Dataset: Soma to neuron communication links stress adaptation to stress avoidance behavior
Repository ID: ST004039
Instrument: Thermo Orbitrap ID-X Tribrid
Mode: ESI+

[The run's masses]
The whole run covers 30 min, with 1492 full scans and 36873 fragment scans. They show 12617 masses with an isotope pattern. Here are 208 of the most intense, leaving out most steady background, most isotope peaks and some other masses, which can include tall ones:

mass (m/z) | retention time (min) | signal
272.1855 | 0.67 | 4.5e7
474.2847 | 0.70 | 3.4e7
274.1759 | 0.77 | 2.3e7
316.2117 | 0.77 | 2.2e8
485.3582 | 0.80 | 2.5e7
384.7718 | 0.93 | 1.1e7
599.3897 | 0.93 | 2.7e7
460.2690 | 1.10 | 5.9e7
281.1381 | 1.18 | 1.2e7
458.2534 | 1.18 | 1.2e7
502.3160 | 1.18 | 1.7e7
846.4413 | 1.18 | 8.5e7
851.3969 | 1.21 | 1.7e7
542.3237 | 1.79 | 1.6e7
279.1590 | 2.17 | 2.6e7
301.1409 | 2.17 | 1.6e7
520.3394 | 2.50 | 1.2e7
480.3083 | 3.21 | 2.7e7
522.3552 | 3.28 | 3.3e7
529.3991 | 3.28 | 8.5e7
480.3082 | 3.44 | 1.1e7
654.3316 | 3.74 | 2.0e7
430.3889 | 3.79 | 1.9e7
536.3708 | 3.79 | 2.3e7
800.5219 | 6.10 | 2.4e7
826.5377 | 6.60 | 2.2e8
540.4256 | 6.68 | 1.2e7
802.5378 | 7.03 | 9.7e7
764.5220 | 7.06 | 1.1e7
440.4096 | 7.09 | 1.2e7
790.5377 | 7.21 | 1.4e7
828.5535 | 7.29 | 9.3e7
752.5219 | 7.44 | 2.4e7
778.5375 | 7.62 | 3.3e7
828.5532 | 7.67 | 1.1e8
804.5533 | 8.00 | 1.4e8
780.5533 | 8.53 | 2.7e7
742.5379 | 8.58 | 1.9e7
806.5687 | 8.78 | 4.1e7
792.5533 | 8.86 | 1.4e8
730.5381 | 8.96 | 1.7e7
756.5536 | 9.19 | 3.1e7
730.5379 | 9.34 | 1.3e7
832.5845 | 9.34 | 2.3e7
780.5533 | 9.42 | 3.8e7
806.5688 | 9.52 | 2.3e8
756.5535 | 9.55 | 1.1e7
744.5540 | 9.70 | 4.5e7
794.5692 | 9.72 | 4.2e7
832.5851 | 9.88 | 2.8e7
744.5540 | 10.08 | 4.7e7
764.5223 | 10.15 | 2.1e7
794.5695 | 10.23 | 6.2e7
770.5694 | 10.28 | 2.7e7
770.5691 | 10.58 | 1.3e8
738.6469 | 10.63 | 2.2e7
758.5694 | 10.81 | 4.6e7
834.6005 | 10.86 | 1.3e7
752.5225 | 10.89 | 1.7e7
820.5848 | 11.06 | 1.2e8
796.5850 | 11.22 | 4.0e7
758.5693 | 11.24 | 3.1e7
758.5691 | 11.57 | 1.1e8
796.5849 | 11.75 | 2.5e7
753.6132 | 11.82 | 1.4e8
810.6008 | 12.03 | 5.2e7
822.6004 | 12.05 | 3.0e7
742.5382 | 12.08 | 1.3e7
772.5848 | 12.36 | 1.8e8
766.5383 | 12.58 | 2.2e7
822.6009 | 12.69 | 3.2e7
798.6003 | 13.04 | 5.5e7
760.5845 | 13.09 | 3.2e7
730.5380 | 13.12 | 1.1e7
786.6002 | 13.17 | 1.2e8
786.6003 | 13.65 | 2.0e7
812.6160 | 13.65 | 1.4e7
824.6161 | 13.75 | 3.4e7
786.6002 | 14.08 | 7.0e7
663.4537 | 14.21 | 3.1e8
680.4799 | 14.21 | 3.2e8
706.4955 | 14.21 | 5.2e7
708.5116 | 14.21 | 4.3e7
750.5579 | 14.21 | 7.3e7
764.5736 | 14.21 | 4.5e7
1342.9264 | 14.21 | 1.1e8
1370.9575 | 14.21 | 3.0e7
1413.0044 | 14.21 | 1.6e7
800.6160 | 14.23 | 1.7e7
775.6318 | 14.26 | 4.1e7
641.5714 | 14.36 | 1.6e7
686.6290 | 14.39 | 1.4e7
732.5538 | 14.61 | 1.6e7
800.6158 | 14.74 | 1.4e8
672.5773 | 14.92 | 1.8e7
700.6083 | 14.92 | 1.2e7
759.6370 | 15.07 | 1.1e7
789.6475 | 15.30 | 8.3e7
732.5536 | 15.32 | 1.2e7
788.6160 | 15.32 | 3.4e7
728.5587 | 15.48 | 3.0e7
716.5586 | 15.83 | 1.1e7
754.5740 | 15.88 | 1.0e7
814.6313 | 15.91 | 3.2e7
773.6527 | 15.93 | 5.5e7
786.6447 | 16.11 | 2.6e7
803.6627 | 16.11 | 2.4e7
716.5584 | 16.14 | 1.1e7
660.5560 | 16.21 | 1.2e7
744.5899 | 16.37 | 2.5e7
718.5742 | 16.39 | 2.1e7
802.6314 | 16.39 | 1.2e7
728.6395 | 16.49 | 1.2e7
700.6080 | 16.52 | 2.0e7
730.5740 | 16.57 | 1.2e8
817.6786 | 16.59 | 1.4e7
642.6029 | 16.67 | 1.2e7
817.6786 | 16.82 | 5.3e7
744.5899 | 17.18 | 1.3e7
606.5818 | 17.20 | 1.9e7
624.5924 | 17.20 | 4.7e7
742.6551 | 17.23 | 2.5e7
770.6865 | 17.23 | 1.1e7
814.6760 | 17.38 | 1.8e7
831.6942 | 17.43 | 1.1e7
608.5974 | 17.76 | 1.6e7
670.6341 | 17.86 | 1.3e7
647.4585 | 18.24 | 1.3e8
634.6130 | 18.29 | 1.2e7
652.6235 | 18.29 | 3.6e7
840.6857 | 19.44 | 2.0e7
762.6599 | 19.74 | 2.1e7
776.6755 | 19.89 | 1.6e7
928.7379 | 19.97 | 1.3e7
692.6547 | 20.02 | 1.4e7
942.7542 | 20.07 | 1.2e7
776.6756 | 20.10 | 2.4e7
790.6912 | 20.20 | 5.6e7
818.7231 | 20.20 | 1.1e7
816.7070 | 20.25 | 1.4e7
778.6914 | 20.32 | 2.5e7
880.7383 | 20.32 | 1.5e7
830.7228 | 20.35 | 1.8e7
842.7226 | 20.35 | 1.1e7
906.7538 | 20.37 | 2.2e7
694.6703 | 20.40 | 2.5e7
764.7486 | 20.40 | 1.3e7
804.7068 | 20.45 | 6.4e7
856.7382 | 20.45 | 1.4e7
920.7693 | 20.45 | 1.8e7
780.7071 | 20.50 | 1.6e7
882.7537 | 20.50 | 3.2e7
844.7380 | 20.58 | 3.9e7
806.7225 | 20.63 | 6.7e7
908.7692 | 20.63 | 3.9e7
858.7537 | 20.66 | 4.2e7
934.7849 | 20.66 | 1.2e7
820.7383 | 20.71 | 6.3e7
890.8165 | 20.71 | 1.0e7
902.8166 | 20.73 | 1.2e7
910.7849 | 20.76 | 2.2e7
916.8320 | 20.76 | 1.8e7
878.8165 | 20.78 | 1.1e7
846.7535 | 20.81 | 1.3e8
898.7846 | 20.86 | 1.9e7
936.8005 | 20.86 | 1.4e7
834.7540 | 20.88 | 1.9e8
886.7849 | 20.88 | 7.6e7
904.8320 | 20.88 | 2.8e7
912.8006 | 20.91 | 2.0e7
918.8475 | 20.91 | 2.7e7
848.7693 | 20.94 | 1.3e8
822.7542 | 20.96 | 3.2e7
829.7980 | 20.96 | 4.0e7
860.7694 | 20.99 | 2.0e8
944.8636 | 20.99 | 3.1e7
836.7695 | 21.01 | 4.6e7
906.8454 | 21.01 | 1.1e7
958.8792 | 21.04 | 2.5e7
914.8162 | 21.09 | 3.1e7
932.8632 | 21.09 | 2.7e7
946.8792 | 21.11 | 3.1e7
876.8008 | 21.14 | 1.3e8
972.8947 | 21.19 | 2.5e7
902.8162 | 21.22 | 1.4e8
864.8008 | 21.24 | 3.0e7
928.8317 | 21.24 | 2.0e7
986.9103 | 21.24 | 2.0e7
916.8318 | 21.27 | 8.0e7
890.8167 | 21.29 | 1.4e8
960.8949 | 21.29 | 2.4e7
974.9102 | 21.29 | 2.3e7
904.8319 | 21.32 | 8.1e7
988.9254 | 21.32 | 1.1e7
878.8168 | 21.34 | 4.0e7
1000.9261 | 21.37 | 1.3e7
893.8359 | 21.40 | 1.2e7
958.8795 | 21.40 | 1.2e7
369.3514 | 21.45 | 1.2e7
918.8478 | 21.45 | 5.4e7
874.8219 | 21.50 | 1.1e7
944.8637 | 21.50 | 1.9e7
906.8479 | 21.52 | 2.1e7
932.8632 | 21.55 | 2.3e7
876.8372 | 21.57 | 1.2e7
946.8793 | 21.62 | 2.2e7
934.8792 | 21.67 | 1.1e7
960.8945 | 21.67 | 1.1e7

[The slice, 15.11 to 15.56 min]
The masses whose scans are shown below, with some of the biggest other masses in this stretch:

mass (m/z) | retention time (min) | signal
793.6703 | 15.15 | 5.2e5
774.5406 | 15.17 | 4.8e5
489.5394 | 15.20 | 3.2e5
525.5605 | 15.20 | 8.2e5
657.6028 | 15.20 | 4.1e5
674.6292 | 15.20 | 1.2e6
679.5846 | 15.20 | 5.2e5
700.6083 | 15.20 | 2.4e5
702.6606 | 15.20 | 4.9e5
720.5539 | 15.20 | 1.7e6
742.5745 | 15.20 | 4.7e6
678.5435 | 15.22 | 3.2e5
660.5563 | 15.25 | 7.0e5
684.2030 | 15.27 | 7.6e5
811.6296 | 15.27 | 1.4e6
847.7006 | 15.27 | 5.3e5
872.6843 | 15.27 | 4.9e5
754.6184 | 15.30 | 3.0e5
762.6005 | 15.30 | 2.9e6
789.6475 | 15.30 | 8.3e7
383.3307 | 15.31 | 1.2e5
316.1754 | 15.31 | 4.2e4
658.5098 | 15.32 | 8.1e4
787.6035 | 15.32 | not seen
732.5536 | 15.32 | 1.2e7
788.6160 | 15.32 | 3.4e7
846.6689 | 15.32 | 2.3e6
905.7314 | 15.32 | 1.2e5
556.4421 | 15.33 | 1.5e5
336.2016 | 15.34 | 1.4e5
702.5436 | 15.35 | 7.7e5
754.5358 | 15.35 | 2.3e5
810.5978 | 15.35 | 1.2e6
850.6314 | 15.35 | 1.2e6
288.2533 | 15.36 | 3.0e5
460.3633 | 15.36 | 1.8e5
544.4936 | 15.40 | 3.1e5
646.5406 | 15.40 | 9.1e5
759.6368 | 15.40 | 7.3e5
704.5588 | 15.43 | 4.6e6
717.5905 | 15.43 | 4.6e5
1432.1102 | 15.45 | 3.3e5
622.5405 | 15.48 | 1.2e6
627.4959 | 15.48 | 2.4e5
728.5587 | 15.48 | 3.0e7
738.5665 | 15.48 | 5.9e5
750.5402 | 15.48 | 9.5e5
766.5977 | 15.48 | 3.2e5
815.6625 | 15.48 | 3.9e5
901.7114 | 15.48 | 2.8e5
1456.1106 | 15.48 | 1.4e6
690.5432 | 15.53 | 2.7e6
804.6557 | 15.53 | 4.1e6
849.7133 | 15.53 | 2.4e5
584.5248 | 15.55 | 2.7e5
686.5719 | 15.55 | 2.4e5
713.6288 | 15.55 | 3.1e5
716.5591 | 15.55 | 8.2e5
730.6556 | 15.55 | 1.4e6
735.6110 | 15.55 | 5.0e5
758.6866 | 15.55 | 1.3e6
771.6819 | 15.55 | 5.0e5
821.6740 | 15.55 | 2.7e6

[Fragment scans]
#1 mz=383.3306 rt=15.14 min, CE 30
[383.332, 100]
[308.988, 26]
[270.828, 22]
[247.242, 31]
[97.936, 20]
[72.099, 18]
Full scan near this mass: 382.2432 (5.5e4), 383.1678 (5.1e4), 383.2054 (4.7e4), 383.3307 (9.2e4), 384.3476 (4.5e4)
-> Ion formula probably C27H43O+. The spectrum may be mixed.

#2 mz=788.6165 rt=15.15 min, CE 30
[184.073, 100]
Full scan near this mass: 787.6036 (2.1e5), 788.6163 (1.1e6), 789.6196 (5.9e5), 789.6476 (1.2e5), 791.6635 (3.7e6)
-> C44H87NO8P+; most likely C44H86NO8P as [M+H]+. No structure assigned. Confidence 0.99.
Peaks: m/z 184.073 C5H15NO4P+

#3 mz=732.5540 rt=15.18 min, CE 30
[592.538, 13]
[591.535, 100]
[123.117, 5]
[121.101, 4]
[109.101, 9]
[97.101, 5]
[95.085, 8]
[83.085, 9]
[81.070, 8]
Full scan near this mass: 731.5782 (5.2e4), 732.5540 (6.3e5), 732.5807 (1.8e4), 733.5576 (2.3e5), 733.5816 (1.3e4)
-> PE 35:1, C40H78NO8P, [M+H]+; phosphatidylethanolamine by its class-specific fragments. Sum composition; the individual chains are not resolved.
Peaks: m/z 591.535 C38H71O4+ (loss of C2H8NO4P) | m/z 123.117 C9H15+ | m/z 121.101 C9H13+ | m/z 109.101 C8H13+ | m/z 97.101 C7H13+ | m/z 95.085 C7H11+ | m/z 83.085 C6H11+ | m/z 81.070 C6H9+

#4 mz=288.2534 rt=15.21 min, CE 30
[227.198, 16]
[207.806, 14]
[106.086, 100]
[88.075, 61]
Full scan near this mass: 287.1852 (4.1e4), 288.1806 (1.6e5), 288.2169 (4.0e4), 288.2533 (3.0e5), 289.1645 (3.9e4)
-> [M+H]+ of C16H33NO3: Lauryl diethanolamide, CCCCCCCCCCCC(=O)N(CCO)CCO, or an isomer much like it. Confidence 0.99.
Structure candidates for C16H33NO3 [M+H]+, most likely first: Lauryl diethanolamide, CCCCCCCCCCCC(=O)N(CCO)CCO 0.16 | other 0.84
Peaks: m/z 106.086 C4H12NO2+ (loss of C12H22O) | m/z 88.075 C4H10NO+

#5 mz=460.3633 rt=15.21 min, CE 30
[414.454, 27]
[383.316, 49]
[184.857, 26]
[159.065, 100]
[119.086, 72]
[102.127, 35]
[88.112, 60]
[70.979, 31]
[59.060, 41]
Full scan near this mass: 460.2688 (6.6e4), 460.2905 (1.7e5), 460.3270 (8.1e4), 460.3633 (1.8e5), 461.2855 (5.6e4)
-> Composition C25H50NO6+; not identified further. Confidence 0.97.
Peaks: m/z 383.316 C23H43O4+ (loss of C2H7NO2) | m/z 159.065 C7H11O4+ | m/z 119.086 C9H11+

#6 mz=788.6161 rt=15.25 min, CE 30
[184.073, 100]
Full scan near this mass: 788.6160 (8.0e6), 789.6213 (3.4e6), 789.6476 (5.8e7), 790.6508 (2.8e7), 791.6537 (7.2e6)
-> C44H87NO8P+; most likely C44H86NO8P as [M+H]+. No structure assigned. Confidence 0.99. Class: Glycerophospholipids.
Peaks: m/z 184.073 C5H15NO4P+

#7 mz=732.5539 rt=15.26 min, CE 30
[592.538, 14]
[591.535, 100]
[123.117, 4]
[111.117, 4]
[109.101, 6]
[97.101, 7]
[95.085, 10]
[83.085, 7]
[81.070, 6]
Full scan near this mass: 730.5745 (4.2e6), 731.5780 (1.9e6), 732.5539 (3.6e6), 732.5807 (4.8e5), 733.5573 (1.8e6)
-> Lipid: PE 35:1 (C40H78NO8P, [M+H]+).
Peaks: m/z 591.535 C38H71O4+ (loss of C2H8NO4P) | m/z 123.117 C9H15+ | m/z 111.117 C8H15+ | m/z 109.101 C8H13+ | m/z 97.101 C7H13+ | m/z 95.085 C7H11+ | m/z 83.085 C6H11+ | m/z 81.070 C6H9+

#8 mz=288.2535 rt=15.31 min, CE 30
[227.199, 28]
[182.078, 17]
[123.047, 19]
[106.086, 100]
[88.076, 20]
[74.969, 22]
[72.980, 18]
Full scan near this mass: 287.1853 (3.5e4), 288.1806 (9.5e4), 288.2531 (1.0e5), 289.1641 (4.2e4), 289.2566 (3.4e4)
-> [M+H]+ of C16H33NO3: Lauryl diethanolamide, CCCCCCCCCCCC(=O)N(CCO)CCO, or an isomer much like it. Confidence 0.94.
Structure candidates for C16H33NO3 [M+H]+, most likely first: Lauryl diethanolamide, CCCCCCCCCCCC(=O)N(CCO)CCO 0.15 | other 0.85
Peaks: m/z 106.086 C4H12NO2+ (loss of C12H22O) | m/z 88.076 C4H10NO+

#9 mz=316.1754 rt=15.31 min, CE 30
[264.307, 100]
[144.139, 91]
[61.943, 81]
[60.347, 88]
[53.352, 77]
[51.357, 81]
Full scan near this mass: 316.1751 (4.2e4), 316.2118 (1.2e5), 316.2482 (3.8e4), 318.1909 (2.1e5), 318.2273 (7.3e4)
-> Ion formula probably C15H26NO6+. Another ion of the same compound would help confirm this. Much of the strong signal is not assigned to this ion. The spectrum may be mixed.

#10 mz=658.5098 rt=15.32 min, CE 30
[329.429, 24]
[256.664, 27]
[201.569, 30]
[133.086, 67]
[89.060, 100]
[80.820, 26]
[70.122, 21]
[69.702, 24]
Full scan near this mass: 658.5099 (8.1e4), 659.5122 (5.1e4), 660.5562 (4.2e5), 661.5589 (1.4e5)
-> Ion formula probably C33H72NO11+. Confidence 0.61.
Structure candidates for C33H68O11 [M+NH4]+, most likely first: C13-Alcohol-10-ethoxylate, CCCCCCCCCCCCCOCCOCCOCCOCCOCCOCCOCCOCCOCCOCCO 0.10 | other 0.90
Peaks: m/z 133.086 C6H13O3+ | m/z 89.060 C4H9O2+

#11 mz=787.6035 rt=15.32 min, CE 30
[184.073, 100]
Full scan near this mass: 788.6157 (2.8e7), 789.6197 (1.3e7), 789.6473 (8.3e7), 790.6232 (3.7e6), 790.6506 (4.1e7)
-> Composition C44H85NO8P+; not identified further. Confidence 0.97. Class: Glycerophospholipids. The selected precursor is its M+1 isotope peak.

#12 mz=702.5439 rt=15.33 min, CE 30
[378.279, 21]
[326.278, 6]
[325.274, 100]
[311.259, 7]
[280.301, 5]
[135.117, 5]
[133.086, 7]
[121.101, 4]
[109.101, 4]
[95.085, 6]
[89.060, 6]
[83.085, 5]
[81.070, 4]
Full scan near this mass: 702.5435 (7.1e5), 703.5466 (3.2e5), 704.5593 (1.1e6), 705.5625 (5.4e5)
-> Composition C39H77NO7P+; not identified further. Confidence 0.97.
Peaks: m/z 378.279 C26H36NO+ | m/z 325.274 C20H37O3+ | m/z 135.117 C10H15+ | m/z 121.101 C9H13+ | m/z 109.101 C8H13+ | m/z 95.085 C7H11+ | m/z 83.085 C6H11+ | m/z 81.070 C6H9+

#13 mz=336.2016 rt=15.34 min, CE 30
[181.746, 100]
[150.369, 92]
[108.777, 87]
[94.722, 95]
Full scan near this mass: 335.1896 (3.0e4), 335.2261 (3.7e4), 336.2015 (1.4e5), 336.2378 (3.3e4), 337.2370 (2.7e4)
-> Ion formula probably C15H30NO7+. Another ion of the same compound would help confirm this. Much of the strong signal is not assigned to this ion.

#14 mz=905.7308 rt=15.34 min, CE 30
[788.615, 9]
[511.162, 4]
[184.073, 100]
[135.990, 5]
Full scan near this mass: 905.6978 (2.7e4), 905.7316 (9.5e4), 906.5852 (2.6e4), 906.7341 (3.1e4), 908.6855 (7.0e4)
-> A weak lead: PS O-44:1, C50H98NO9P, [M+NH4]+. Confidence 0.56.
Peaks: m/z 788.615 C44H87NO8P+ (loss of C6H15NO) | m/z 184.073 C5H15NO4P+

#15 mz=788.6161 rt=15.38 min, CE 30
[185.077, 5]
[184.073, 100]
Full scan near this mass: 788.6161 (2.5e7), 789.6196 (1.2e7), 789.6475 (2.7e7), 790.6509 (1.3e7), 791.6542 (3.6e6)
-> Level 3: PC 36:1 | C44H86NO8P | [M+H]+.
Peaks: m/z 184.073 C5H15NO4P+

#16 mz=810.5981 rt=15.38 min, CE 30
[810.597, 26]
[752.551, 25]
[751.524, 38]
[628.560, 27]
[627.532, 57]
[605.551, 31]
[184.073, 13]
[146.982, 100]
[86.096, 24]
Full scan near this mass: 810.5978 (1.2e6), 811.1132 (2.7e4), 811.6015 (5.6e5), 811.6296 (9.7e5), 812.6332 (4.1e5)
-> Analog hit: PC 34:1 | [M+Na]+ | delta +28.0313 | +C2H4. That gives C44H86NO8P ([M+Na]+). Suggests C2H4 more (chain two carbons longer, or two methyls). The scaffold is a hypothesis.
Peaks: m/z 810.597 C44H86NNaO8P+ precursor | m/z 751.524 C41H77NaO8P+ (loss of C3H9N) | m/z 605.551 C39H73O4+ | m/z 146.982 C2H5NaO4P+ | m/z 86.096 C5H12N+

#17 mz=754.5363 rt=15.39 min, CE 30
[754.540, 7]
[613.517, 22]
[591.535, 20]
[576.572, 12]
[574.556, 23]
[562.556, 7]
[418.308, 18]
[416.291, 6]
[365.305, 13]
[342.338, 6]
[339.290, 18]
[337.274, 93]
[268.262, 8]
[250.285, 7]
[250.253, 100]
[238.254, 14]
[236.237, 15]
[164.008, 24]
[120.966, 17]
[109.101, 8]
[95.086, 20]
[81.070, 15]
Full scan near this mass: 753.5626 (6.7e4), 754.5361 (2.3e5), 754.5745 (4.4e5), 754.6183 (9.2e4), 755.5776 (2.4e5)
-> [M+Na]+ of PE 35:1, C40H78NO8P. Another ion of the same compound would help confirm this. Confidence 0.91.
Peaks: m/z 754.540 C40H78NNaO8P+ precursor | m/z 591.535 C38H71O4+ (loss of C2H7NNaO4P) | m/z 418.308 C22H45NO4P+ | m/z 416.291 C22H43NO4P+ | m/z 365.305 C23H41O3+ | m/z 337.274 C21H37O3+ | m/z 250.253 C17H32N+ | m/z 236.237 C16H30N+ | m/z 164.008 C2H8NNaO4P+ | m/z 109.101 C8H13+ | m/z 95.086 C7H11+ | m/z 81.070 C6H9+

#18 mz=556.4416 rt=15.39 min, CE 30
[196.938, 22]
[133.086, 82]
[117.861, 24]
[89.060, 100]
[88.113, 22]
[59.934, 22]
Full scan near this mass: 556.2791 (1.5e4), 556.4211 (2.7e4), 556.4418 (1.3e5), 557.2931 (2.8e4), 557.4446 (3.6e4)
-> Composition C28H62NO9+; not identified further. Confidence 0.92.
Peaks: m/z 133.086 C6H13O3+ | m/z 89.060 C4H9O2+

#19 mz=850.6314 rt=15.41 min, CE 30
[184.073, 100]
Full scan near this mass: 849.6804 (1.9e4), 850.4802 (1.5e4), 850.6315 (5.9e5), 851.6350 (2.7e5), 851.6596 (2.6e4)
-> C49H89NO8P+; most likely C49H88NO8P as [M+H]+. No structure assigned. Confidence 0.93.
Peaks: m/z 184.073 C5H15NO4P+

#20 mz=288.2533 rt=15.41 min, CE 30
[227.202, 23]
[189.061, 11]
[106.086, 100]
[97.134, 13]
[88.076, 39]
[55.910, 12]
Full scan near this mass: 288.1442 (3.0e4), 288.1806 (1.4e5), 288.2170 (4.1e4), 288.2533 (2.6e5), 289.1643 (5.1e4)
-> [M+H]+ of C16H33NO3: Lauryl diethanolamide, CCCCCCCCCCCC(=O)N(CCO)CCO, or an isomer much like it. Confidence 0.97.
Structure candidates for C16H33NO3 [M+H]+, most likely first: Lauryl diethanolamide, CCCCCCCCCCCC(=O)N(CCO)CCO 0.16 | other 0.84
Peaks: m/z 106.086 C4H12NO2+ (loss of C12H22O) | m/z 88.076 C4H10NO+

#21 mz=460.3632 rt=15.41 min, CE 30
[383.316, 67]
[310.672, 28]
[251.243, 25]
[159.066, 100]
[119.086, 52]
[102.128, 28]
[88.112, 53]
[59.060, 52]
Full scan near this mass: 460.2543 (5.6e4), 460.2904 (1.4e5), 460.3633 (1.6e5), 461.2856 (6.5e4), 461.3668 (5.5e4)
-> Composition C25H50NO6+; not identified further. Confidence 0.97.
Peaks: m/z 383.316 C23H43O4+ (loss of C2H7NO2) | m/z 159.066 C7H11O4+ | m/z 119.086 C9H11+

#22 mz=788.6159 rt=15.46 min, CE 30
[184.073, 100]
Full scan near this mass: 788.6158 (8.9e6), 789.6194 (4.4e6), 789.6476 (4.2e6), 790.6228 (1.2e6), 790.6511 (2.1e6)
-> C44H87NO8P+; most likely C44H86NO8P as [M+H]+. No structure assigned. Confidence 0.99.
Peaks: m/z 184.073 C5H15NO4P+

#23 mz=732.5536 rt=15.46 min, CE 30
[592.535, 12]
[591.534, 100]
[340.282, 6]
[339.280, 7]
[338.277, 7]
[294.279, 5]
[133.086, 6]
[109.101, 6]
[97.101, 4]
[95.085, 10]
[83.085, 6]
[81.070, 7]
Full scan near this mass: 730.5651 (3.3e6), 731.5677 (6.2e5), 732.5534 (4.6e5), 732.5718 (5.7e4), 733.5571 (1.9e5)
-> phosphatidylethanolamine; PE 35:1; C40H78NO8P; [M+H]+.
Peaks: m/z 591.534 C38H71O4+ (loss of C2H8NO4P) | m/z 294.279 C19H36NO+ | m/z 109.101 C8H13+ | m/z 97.101 C7H13+ | m/z 95.085 C7H11+ | m/z 83.085 C6H11+ | m/z 81.070 C6H9+

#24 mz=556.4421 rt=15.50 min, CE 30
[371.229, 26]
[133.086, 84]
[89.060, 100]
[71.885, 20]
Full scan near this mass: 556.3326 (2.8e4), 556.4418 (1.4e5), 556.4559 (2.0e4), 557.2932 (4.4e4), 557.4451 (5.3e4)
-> [M+NH4]+ of C28H58O9; a weak lead is Octaethylene glycol monododecyl ether, CCCCCCCCCCCCOCCOCCOCCOCCOCCOCCOCCOCCO or something close to it. Confidence 0.52.
Structure candidates for C28H58O9 [M+NH4]+, most likely first: Octaethylene glycol monododecyl ether, CCCCCCCCCCCCOCCOCCOCCOCCOCCOCCOCCOCCO 0.46 | other 0.54
Peaks: m/z 133.086 C6H13O3+ | m/z 89.060 C4H9O2+

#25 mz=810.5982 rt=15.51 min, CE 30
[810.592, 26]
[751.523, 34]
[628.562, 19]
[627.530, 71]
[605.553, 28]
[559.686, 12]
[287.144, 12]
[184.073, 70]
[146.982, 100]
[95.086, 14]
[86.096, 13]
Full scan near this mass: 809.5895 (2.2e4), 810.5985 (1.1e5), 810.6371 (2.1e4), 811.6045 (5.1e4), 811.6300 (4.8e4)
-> Composition C44H86NNaO8P+; not identified further. A better scan would help confirm this. Confidence 0.92.
Peaks: m/z 810.592 C44H86NNaO8P+ precursor | m/z 751.523 C41H77NaO8P+ (loss of C3H9N) | m/z 628.562 C39H75NNaO3+ (loss of C5H11O5P) | m/z 627.530 C39H72NaO4+ (loss of C5H14NO4P) | m/z 605.553 C42H71NO+• | m/z 146.982 C2H5NaO4P+ | m/z 95.086 C7H11+ | m/z 86.096 C5H12N+

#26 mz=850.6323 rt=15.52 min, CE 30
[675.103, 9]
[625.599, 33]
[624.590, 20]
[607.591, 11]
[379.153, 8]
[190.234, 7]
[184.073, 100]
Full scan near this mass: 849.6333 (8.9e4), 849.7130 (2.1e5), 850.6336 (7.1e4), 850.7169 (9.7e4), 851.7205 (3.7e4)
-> Ion formula probably C49H89NO8P+. The spectrum may be mixed.
Peaks: m/z 624.590 C39H78NO4+ | m/z 379.153 C23H23O5+ | m/z 184.073 C5H15NO4P+

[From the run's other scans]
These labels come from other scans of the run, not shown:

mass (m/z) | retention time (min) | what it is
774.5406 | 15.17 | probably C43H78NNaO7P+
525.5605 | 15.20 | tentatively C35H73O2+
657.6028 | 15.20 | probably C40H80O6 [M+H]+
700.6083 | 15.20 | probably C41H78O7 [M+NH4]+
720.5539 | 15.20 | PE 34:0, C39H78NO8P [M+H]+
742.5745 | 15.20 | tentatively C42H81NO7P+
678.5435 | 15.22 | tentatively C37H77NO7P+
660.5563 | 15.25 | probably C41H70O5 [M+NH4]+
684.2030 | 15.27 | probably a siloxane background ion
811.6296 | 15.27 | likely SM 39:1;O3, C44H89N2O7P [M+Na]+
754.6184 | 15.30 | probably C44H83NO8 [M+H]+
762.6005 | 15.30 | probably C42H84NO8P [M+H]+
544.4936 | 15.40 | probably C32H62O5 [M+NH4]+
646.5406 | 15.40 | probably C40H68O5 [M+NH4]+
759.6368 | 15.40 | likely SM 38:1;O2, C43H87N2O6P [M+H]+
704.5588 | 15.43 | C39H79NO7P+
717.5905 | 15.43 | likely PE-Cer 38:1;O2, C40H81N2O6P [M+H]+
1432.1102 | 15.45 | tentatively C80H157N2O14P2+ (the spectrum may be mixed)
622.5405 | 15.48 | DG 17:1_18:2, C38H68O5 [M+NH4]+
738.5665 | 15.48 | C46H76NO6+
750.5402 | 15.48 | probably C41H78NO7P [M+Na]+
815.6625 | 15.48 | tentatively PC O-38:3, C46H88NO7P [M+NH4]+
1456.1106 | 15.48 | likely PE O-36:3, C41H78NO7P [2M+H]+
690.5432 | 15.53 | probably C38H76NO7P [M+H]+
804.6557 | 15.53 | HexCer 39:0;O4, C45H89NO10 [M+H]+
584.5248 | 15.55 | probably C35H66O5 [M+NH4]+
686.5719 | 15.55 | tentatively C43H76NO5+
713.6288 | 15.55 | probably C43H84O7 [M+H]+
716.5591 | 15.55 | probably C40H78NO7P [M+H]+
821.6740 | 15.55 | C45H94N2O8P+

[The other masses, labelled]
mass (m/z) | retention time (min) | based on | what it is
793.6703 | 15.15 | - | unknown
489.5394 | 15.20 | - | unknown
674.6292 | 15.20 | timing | probably [M+NH4]+ of the molecule that gives 657.6028 (C40H80O6)
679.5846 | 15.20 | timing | probably [M+Na]+ of the molecule that gives 657.6028 (C40H80O6)
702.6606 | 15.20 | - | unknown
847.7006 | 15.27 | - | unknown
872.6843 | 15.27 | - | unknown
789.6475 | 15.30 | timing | probably [M+H]+ of the molecule that gives 811.6296 (likely SM 39:1;O3)
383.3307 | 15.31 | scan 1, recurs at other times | tentatively C27H43O+ (the spectrum may be mixed) (perhaps background, or a peak's tail)
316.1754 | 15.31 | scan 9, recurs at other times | tentatively C15H26NO6+ (the spectrum may be mixed) (perhaps background, or a peak's tail)
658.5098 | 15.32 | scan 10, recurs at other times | tentatively C33H72NO11+ (perhaps background, or a peak's tail)
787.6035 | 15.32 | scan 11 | perhaps an isotope peak of C44H85NO8P+ (not in the survey scan, so doubtful)
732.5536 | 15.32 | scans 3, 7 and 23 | PE 35:1, C40H78NO8P [M+H]+
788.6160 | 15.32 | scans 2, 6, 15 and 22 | PC 36:1, C44H86NO8P [M+H]+
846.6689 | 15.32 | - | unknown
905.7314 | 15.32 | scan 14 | tentatively PS O-44:1, C50H98NO9P [M+NH4]+
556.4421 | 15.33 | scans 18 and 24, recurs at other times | tentatively Octaethylene glycol monododecyl ether or an isomer, C28H58O9 [M+NH4]+, usually a lab contaminant (perhaps background, or a peak's tail)
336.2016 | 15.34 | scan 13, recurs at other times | tentatively C15H30NO7+ (the spectrum may be mixed) (perhaps background, or a peak's tail)
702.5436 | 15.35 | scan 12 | C39H77NO7P+
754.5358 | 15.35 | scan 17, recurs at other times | likely PE 35:1, C40H78NO8P [M+Na]+ (perhaps background, or a peak's tail)
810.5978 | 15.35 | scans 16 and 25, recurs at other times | probably C44H86NO8P [M+Na]+ (perhaps background, or a peak's tail)
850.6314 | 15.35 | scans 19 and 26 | probably C49H88NO8P [M+H]+
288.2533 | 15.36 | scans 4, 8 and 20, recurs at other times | Lauryl diethanolamide or an isomer, C16H33NO3 [M+H]+, usually a lab contaminant (perhaps background, or a peak's tail)
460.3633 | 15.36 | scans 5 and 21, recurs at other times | C25H50NO6+ (perhaps background, or a peak's tail)
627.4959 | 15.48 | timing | probably [M+Na]+ of the molecule that gives 622.5405 (DG 17:1_18:2)
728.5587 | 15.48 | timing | probably [M+H]+ of the molecule that gives 750.5402 (C41H78NO7P)
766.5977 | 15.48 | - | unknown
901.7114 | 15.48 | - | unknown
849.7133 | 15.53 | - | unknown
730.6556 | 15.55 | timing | probably [M+NH4]+ of the molecule that gives 713.6288 (C43H84O7)
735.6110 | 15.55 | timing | probably [M+Na]+ of the molecule that gives 713.6288 (C43H84O7)
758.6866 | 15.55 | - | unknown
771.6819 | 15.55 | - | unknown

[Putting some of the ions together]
- At 15.20 min, 3 masses probably come from one molecule, C40H80O6: 657.6028 [M+H]+, 679.5846 [M+Na]+ and 674.6292 [M+NH4]+.
- At 15.27 min, 2 masses probably come from one molecule, likely SM 39:1;O3 (C44H89N2O7P): 811.6296 [M+Na]+ and 789.6475 [M+H]+.
- At 15.48 min, 2 masses probably come from one molecule, DG 17:1_18:2 (C38H68O5): 622.5405 [M+NH4]+ and 627.4959 [M+Na]+.
- At 15.48 min, 2 masses probably come from one molecule, C41H78NO7P: 750.5402 [M+Na]+ and 728.5587 [M+H]+.
- At 15.55 min, 3 masses probably come from one molecule, C43H84O7: 713.6288 [M+H]+, 735.6110 [M+Na]+ and 730.6556 [M+NH4]+.